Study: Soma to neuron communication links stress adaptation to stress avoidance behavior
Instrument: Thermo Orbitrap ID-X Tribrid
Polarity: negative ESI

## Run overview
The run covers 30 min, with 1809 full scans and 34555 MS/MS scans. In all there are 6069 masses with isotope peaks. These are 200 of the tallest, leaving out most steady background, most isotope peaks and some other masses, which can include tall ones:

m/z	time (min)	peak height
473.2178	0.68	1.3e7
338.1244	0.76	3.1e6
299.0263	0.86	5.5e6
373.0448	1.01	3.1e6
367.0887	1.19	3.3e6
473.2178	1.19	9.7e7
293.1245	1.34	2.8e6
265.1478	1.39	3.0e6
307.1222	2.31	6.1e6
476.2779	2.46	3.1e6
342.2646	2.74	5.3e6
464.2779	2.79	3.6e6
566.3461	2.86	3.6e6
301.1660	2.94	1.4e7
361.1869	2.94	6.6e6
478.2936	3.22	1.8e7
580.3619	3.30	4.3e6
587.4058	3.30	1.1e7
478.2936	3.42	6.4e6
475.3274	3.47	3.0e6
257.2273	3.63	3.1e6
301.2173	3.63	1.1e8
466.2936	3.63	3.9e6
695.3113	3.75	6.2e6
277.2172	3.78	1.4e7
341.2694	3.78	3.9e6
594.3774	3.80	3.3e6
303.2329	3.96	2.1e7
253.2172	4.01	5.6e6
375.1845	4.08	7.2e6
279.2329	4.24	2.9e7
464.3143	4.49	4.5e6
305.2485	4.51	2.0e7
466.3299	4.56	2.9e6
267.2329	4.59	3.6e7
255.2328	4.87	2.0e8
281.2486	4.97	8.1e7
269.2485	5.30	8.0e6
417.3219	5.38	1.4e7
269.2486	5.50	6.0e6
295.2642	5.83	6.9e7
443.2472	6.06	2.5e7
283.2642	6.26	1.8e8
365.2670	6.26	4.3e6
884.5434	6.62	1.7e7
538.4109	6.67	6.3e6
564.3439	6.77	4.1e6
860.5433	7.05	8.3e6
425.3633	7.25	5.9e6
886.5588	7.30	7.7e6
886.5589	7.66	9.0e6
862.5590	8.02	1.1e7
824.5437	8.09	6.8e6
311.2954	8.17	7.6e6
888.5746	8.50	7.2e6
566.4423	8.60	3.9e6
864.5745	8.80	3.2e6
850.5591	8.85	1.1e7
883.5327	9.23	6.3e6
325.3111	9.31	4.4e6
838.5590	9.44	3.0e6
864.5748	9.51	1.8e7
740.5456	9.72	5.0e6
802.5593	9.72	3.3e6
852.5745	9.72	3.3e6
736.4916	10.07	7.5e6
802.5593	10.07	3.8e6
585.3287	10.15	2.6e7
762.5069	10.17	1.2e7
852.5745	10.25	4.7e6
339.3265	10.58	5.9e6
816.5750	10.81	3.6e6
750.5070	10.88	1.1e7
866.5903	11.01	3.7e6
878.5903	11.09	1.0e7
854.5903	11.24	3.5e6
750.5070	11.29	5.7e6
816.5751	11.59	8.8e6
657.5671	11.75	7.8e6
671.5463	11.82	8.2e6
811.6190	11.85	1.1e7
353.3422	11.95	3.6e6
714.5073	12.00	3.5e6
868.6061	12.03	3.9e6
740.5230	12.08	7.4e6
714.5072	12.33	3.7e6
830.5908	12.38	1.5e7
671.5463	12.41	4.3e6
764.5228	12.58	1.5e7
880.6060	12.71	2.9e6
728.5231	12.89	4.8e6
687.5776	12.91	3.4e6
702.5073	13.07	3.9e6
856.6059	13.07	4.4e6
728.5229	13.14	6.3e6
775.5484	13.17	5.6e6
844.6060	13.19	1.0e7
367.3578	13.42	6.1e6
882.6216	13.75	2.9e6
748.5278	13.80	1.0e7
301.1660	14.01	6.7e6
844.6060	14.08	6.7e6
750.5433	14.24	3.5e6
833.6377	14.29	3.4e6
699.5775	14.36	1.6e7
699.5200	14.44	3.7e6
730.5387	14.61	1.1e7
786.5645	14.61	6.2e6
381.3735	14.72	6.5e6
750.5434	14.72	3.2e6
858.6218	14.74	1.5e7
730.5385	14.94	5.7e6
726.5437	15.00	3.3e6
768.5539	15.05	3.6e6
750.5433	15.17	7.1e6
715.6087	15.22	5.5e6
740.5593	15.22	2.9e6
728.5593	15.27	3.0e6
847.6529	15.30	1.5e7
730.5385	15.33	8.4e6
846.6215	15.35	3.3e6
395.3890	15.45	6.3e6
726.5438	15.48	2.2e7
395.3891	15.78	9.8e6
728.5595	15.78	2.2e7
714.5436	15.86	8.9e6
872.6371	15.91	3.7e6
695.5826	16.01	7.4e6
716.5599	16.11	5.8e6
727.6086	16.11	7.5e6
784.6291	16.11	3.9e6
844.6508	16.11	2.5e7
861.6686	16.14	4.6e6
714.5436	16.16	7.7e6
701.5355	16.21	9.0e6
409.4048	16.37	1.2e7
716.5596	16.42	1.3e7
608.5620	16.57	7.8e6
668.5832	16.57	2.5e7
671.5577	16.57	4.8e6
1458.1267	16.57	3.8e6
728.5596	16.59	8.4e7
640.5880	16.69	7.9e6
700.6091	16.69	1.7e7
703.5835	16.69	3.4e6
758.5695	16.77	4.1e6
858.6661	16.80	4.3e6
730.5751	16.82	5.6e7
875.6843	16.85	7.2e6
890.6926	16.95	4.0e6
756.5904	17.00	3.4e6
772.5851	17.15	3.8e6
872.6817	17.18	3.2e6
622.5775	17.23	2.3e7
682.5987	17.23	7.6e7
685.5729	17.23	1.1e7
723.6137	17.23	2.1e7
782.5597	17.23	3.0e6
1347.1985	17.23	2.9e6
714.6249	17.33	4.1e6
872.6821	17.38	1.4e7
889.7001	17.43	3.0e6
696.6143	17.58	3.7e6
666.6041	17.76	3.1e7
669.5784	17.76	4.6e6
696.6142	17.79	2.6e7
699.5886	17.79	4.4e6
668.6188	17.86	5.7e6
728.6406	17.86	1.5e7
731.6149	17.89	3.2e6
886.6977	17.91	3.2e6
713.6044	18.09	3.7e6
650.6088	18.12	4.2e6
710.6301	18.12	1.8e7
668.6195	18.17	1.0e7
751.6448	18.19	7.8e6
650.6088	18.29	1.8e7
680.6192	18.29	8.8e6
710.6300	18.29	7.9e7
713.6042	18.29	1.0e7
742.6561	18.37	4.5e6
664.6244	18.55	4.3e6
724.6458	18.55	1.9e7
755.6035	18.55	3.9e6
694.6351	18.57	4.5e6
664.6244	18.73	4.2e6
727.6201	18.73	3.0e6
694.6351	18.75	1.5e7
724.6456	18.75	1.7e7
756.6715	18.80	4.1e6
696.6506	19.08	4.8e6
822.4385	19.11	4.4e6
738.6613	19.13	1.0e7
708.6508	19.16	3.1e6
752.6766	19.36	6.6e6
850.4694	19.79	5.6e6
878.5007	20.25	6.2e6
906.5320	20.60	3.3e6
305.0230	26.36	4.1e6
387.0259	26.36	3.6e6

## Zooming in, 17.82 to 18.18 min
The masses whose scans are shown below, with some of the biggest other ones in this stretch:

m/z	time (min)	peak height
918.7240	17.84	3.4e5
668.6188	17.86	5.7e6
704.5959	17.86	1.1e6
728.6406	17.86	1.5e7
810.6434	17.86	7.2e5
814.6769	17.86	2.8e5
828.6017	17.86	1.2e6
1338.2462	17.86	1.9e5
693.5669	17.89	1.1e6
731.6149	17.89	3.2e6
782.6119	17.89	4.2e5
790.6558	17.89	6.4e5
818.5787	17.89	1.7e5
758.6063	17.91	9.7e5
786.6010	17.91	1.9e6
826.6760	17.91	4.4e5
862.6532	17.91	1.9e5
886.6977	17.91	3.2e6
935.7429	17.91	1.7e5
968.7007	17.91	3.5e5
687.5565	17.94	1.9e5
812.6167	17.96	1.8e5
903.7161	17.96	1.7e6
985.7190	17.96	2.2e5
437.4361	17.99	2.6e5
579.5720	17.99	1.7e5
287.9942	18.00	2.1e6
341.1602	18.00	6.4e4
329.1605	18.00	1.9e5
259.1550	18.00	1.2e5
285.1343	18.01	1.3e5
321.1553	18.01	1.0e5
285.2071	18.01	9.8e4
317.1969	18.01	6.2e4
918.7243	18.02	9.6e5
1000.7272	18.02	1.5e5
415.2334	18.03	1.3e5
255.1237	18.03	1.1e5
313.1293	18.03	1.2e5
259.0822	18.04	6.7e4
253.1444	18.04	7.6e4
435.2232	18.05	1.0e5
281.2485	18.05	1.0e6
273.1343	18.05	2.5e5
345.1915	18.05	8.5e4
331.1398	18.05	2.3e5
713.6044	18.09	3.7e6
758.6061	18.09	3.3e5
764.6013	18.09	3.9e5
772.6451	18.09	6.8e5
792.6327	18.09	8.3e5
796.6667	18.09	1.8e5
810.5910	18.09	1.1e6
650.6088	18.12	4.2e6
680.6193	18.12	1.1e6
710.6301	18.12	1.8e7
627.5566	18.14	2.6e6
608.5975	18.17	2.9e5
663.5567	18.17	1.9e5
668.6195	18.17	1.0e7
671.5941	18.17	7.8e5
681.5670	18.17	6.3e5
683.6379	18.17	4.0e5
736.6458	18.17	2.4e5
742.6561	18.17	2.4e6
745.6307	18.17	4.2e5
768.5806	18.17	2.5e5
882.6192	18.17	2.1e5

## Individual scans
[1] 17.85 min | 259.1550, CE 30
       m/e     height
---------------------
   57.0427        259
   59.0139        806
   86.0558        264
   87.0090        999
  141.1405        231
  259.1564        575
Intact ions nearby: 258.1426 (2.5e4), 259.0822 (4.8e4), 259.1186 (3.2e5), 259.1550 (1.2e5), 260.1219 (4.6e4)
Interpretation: The ion is C13H23O5-.
Peak formulas, by exact mass: 59.0139: C2H3O2- | 87.0090: C3H3O3- loss of C10H20O2 | 259.1564: C13H23O5- precursor

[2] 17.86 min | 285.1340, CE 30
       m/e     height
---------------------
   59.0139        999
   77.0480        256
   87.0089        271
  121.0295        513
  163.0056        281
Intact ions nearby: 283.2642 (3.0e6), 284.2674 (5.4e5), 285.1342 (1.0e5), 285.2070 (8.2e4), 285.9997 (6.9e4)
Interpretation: The ion is C14H21O6-.
Peak formulas, by exact mass: 59.0139: C2H3O2- | 87.0089: C3H3O3- loss of C11H18O3 | 121.0295: C7H5O2- loss of C7H16O4

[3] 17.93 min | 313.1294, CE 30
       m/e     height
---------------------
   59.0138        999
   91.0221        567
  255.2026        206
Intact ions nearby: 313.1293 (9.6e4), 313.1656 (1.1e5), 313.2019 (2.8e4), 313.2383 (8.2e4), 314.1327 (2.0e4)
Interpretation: Best ion formula, uncertain: C15H21O7-. Another ion of the same compound would help confirm this. The spectrum may be mixed.
Peak formulas, by exact mass: 59.0138: C2H3O2-

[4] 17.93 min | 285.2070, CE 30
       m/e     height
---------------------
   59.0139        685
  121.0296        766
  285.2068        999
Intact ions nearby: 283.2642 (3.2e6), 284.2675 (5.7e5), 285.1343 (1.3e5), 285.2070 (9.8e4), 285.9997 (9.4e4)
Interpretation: The ion is C16H29O4-. A better scan would help confirm this. The spectrum may be mixed.
Peak formulas, by exact mass: 59.0139: C2H3O2- | 121.0296: C7H5O2- | 285.2068: C16H29O4- precursor

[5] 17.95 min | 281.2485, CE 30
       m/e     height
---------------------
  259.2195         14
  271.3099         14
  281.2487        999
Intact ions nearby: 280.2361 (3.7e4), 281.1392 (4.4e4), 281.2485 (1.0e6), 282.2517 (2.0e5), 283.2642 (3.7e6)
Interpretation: Best ion formula, uncertain: C18H33O2-. A better scan would help confirm this.

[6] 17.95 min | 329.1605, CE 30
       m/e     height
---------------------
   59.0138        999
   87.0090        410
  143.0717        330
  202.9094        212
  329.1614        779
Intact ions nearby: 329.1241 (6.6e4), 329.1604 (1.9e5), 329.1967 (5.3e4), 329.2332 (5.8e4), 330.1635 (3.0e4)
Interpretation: Best ion formula, uncertain: C16H25O7-. A better scan would help confirm this. The spectrum may be mixed.
Peak formulas, by exact mass: 59.0138: C2H3O2- | 87.0090: C3H3O3- | 143.0717: C7H11O3- loss of C9H14O4 | 329.1614: C16H25O7- precursor

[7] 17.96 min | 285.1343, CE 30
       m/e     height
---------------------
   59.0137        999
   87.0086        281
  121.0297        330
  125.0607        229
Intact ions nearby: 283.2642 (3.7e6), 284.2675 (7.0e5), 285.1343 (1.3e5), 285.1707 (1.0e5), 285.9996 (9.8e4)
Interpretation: Ion C14H21O6-, likely [M-H]- of C14H22O6; structure open. The spectrum may be mixed.
Peak formulas, by exact mass: 59.0137: C2H3O2- | 87.0086: C3H3O3- loss of C11H18O3 | 121.0297: C7H5O2- loss of C7H16O4 | 125.0607: C7H9O2- loss of C7H12O4

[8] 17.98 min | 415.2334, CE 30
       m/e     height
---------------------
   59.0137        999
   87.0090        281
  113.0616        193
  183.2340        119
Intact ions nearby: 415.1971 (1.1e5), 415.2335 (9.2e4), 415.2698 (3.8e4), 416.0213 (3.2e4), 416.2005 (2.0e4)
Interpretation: The ion is C21H35O8-.
Peak formulas, by exact mass: 59.0137: C2H3O2- | 87.0090: C3H3O3- | 113.0616: C6H9O2-

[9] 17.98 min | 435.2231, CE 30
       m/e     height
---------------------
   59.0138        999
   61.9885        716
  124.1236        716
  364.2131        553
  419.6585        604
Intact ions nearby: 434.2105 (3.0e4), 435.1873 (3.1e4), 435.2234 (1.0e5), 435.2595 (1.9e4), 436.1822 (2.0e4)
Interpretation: Best ion formula, uncertain: C20H35O10-. Much of the strong signal is not assigned to this ion.

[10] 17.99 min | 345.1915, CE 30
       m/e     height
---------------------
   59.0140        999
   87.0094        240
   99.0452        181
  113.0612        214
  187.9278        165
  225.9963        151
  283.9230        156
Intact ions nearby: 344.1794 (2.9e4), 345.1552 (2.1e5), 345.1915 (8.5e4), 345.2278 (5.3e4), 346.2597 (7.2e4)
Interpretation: The ion is C17H29O7-.
Peak formulas, by exact mass: 59.0140: C2H3O2- | 87.0094: C3H3O3- | 99.0452: C5H7O2- | 113.0612: C6H9O2-

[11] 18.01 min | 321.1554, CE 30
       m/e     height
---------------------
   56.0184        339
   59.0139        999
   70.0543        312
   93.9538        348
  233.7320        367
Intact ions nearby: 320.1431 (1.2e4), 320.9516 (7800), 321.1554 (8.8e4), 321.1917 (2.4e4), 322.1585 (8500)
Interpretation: The ion is C14H25O8-. A better scan would help confirm this. Much of the strong signal is not assigned to this ion.

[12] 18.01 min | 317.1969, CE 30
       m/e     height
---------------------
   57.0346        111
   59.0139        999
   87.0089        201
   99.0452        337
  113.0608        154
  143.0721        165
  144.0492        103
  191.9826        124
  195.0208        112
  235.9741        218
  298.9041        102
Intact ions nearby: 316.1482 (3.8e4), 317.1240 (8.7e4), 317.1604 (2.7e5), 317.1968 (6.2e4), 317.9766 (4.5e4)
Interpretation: The ion is C16H29O6-.
Peak formulas, by exact mass: 57.0346: C3H5O- | 59.0139: C2H3O2- | 87.0089: C3H3O3- | 99.0452: C5H7O2- | 113.0608: C6H9O2- | 143.0721: C7H11O3- loss of C9H18O3

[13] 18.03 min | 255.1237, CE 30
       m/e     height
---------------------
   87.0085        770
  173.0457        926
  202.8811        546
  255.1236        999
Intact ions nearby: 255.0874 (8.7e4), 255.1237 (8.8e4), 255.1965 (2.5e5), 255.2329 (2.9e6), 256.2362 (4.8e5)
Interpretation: The ion is C13H19O5-. A better scan would help confirm this. The spectrum may be mixed.
Peak formulas, by exact mass: 87.0085: C3H3O3- loss of C10H16O2 | 173.0457: C7H9O5- loss of C6H10 | 255.1236: C13H19O5- precursor

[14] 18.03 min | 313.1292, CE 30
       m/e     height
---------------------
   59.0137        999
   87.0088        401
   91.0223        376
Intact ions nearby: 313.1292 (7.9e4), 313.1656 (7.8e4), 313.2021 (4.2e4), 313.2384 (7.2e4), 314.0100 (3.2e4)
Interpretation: The ion is C15H21O7-. Another ion of the same compound would help confirm this.
Peak formulas, by exact mass: 59.0137: C2H3O2- | 87.0088: C3H3O3-

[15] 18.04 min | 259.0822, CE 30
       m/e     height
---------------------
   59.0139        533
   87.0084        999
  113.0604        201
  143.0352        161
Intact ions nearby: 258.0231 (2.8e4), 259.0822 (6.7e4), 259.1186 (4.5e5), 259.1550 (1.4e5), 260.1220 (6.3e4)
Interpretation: The ion is C11H15O7-.
Peak formulas, by exact mass: 59.0139: C2H3O2- | 87.0084: C3H3O3- loss of C8H12O4 | 113.0604: C6H9O2- loss of C5H6O5 | 143.0352: C6H7O4- loss of C5H8O3

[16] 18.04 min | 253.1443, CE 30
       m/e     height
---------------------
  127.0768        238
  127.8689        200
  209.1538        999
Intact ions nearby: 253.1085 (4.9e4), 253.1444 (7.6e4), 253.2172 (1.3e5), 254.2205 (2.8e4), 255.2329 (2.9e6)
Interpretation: Ion C14H21O4-, likely [M-H]- of C14H22O4; structure open. The spectrum may be mixed.
Peak formulas, by exact mass: 127.0768: C7H11O2- loss of C7H10O2 | 209.1538: C13H21O2- loss of CO2
Chance of each structure for C14H22O4 [M-H]-: 26% C=C1C(=O)OC(CCCCCCCC)C1C(=O)O | 4% 4-methyl-2-octyl-5-oxo-2H-furan-3-carboxylic acid, CCCCCCCCC1OC(=O)C(C)=C1C(=O)O | 70% not listed

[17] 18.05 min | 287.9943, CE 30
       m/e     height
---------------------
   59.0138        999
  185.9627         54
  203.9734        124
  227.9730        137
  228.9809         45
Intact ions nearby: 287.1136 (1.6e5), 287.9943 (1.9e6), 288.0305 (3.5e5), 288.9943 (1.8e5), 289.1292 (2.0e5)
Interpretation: Ranked ion formulas (unconfirmed): C8H8N3O5P2-, score 0.54; C6H11NO8PS-, score 0.34. If right, neutral C8H9N3O5P2, [M-H]-. Assuming C8H8N3O5P2-: assigned product ions: 227.9730 C6H4N3O3P2-, 203.9734 C4H4N3O3P2-, 59.0138 C2H3O2-. Precursor loses C2H4O2 to 227.9730.

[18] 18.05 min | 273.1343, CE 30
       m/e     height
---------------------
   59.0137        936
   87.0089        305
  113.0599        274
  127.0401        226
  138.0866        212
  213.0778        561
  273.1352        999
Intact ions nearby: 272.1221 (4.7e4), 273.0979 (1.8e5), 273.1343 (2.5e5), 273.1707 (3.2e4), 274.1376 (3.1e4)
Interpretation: The ion is C13H21O6-.
Peak formulas, by exact mass: 59.0137: C2H3O2- | 87.0089: C3H3O3- loss of C10H18O3 | 113.0599: C6H9O2- loss of C7H12O4 | 127.0401: C6H7O3- loss of C7H14O3 | 273.1352: C13H21O6- precursor

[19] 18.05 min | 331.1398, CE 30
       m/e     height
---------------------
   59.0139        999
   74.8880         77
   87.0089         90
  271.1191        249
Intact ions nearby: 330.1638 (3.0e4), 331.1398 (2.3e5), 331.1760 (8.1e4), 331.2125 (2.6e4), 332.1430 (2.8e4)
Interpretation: The ion is C15H23O8-.
Peak formulas, by exact mass: 59.0139: C2H3O2- | 87.0089: C3H3O3- | 271.1191: C13H19O6- loss of C2H4O2

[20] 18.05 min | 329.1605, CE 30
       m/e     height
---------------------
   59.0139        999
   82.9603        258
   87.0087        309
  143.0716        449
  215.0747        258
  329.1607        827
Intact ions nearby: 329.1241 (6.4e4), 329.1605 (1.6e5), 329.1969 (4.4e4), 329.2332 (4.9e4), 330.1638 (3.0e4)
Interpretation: Best ion formula, uncertain: C16H25O7-. A better scan would help confirm this. The spectrum may be mixed.
Peak formulas, by exact mass: 59.0139: C2H3O2- | 87.0087: C3H3O3- | 143.0716: C7H11O3- loss of C9H14O4 | 329.1607: C16H25O7- precursor

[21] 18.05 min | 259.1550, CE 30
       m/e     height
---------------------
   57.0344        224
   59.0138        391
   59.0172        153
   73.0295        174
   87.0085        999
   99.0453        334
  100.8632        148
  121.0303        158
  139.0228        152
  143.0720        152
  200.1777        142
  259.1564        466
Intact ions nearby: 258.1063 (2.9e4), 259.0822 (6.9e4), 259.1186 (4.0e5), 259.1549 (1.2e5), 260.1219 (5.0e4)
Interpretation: The ion is C13H23O5-.
Peak formulas, by exact mass: 57.0344: C3H5O- | 59.0138: C2H3O2- | 73.0295: C3H5O2- loss of C10H18O3 | 87.0085: C3H3O3- loss of C10H20O2 | 99.0453: C5H7O2- loss of C8H16O3 | 121.0303: C7H5O2- | 143.0720: C7H11O3- loss of C6H12O2 | 259.1564: C13H23O5- precursor

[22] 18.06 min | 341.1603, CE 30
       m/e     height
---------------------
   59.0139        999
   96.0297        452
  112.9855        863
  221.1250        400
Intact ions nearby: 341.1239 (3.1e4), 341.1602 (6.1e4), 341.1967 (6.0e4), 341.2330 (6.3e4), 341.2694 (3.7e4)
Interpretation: Best ion formula, uncertain: C17H25O7-. The spectrum may be mixed.

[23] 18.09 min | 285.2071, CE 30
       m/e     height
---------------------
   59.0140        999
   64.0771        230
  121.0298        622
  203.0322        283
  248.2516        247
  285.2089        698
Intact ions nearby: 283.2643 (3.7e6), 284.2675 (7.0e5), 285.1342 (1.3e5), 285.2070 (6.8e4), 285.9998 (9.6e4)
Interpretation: Best ion formula, uncertain: C16H29O4-. The spectrum may be mixed.
Peak formulas, by exact mass: 59.0140: C2H3O2- | 121.0298: C7H5O2- | 285.2089: C16H29O4- precursor

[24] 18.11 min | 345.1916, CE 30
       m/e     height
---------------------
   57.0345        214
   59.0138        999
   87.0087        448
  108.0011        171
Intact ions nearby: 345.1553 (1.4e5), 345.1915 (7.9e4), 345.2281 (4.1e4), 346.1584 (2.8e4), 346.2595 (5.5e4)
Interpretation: The ion is C17H29O7-.
Peak formulas, by exact mass: 57.0345: C3H5O- | 59.0138: C2H3O2- | 87.0087: C3H3O3-

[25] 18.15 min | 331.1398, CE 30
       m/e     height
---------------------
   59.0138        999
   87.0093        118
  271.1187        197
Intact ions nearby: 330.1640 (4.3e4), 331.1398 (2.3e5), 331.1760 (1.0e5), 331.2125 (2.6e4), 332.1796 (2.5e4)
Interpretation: The ion is C15H23O8-.
Peak formulas, by exact mass: 59.0138: C2H3O2- | 87.0093: C3H3O3- | 271.1187: C13H19O6- loss of C2H4O2

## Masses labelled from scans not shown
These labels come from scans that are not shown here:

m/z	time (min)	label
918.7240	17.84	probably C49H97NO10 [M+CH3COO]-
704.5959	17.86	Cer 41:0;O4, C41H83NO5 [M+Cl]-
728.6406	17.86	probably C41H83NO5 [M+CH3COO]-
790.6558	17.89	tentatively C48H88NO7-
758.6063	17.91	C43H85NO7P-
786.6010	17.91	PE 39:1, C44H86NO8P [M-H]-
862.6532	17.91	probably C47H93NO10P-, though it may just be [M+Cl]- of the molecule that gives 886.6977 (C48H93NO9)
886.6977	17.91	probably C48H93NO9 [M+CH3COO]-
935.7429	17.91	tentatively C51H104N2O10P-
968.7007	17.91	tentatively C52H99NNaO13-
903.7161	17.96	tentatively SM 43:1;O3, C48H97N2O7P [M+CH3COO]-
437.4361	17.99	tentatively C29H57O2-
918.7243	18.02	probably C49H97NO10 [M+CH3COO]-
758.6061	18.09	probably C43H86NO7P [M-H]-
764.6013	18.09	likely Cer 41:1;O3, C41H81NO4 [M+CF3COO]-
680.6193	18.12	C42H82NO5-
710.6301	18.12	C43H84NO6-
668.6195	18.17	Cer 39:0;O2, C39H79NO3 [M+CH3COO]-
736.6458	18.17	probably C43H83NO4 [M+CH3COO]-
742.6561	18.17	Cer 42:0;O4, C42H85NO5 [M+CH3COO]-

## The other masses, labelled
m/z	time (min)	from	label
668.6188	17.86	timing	probably [M-H]- of the molecule that gives 704.5959 (Cer 41:0;O4)
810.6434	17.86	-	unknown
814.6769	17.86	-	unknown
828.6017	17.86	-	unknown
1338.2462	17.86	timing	probably [2M-H]- of the molecule that gives 704.5959 (Cer 41:0;O4)
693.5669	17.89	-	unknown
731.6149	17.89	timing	probably [M+NO3]- of the molecule that gives 704.5959 (Cer 41:0;O4)
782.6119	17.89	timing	probably [M+CF3COO]- of the molecule that gives 704.5959 (Cer 41:0;O4)
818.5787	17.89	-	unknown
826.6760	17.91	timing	probably [M-H]- of the molecule that gives 886.6977 (C48H93NO9)
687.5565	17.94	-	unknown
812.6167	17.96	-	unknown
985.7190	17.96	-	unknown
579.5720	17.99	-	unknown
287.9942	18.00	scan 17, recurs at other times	unknown (perhaps background, or a peak's tail)
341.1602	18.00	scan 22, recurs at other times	tentatively C17H25O7- (the spectrum may be mixed) (perhaps background, or a peak's tail)
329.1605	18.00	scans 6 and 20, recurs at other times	tentatively C16H25O7- (the spectrum may be mixed) (perhaps background, or a peak's tail)
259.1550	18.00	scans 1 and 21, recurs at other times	C13H23O5- (perhaps background, or a peak's tail)
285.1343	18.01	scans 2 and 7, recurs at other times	probably C14H22O6 [M-H]- (the spectrum may be mixed) (perhaps background, or a peak's tail)
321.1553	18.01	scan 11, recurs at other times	probably C14H25O8- (the spectrum may be mixed) (perhaps background, or a peak's tail)
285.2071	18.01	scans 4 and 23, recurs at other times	probably C16H29O4- (the spectrum may be mixed) (perhaps background, or a peak's tail)
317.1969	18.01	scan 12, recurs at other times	C16H29O6- (perhaps background, or a peak's tail)
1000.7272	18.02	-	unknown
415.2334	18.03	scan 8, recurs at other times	C21H35O8- (perhaps background, or a peak's tail)
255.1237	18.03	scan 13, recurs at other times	probably C13H19O5- (the spectrum may be mixed) (perhaps background, or a peak's tail)
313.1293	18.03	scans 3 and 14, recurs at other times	tentatively C15H21O7- (the spectrum may be mixed) (perhaps background, or a peak's tail)
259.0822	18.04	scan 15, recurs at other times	C11H15O7- (perhaps background, or a peak's tail)
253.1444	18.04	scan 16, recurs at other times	probably C14H22O4 [M-H]- (the spectrum may be mixed) (perhaps background, or a peak's tail)
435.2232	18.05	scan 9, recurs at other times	tentatively C20H35O10- (the spectrum may be mixed) (perhaps background, or a peak's tail)
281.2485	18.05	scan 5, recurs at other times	tentatively C18H33O2- (perhaps background, or a peak's tail)
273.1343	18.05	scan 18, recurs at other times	C13H21O6- (perhaps background, or a peak's tail)
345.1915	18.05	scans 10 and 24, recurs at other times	C17H29O7- (perhaps background, or a peak's tail)
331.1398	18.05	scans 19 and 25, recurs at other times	C15H23O8- (perhaps background, or a peak's tail)
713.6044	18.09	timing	probably [M+NO3]- of the molecule that gives 764.6013 (likely Cer 41:1;O3)
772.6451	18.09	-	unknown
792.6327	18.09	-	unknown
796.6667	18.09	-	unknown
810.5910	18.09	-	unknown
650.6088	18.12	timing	probably [M-H]- of the molecule that gives 764.6013 (likely Cer 41:1;O3)
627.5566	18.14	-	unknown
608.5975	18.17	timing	probably [M-H]- of the molecule that gives 668.6195 (Cer 39:0;O2)
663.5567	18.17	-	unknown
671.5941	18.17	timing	probably [M+NO3]- of the molecule that gives 668.6195 (Cer 39:0;O2)
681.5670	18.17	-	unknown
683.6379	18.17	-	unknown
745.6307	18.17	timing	probably [M+NO3]- of the molecule that gives 742.6561 (Cer 42:0;O4)
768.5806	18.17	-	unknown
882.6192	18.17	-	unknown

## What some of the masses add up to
- At 17.86 min, 5 masses probably come from one molecule, Cer 41:0;O4 (C41H83NO5): 704.5959 [M+Cl]-, 668.6188 [M-H]-, 731.6149 [M+NO3]-, 782.6119 [M+CF3COO]- and 1338.2462 [2M-H]-.
- At 17.91 min, 2 masses probably come from one molecule, C48H93NO9: 886.6977 [M+CH3COO]- and 826.6760 [M-H]-.
- At 18.09 min, 3 masses probably come from one molecule, likely Cer 41:1;O3 (C41H81NO4): 764.6013 [M+CF3COO]-, 650.6088 [M-H]- and 713.6044 [M+NO3]-.
- At 18.17 min, 3 masses probably come from one molecule, Cer 39:0;O2 (C39H79NO3): 668.6195 [M+CH3COO]-, 608.5975 [M-H]- and 671.5941 [M+NO3]-.
- At 18.17 min, 2 masses probably come from one molecule, Cer 42:0;O4 (C42H85NO5): 742.6561 [M+CH3COO]- and 745.6307 [M+NO3]-.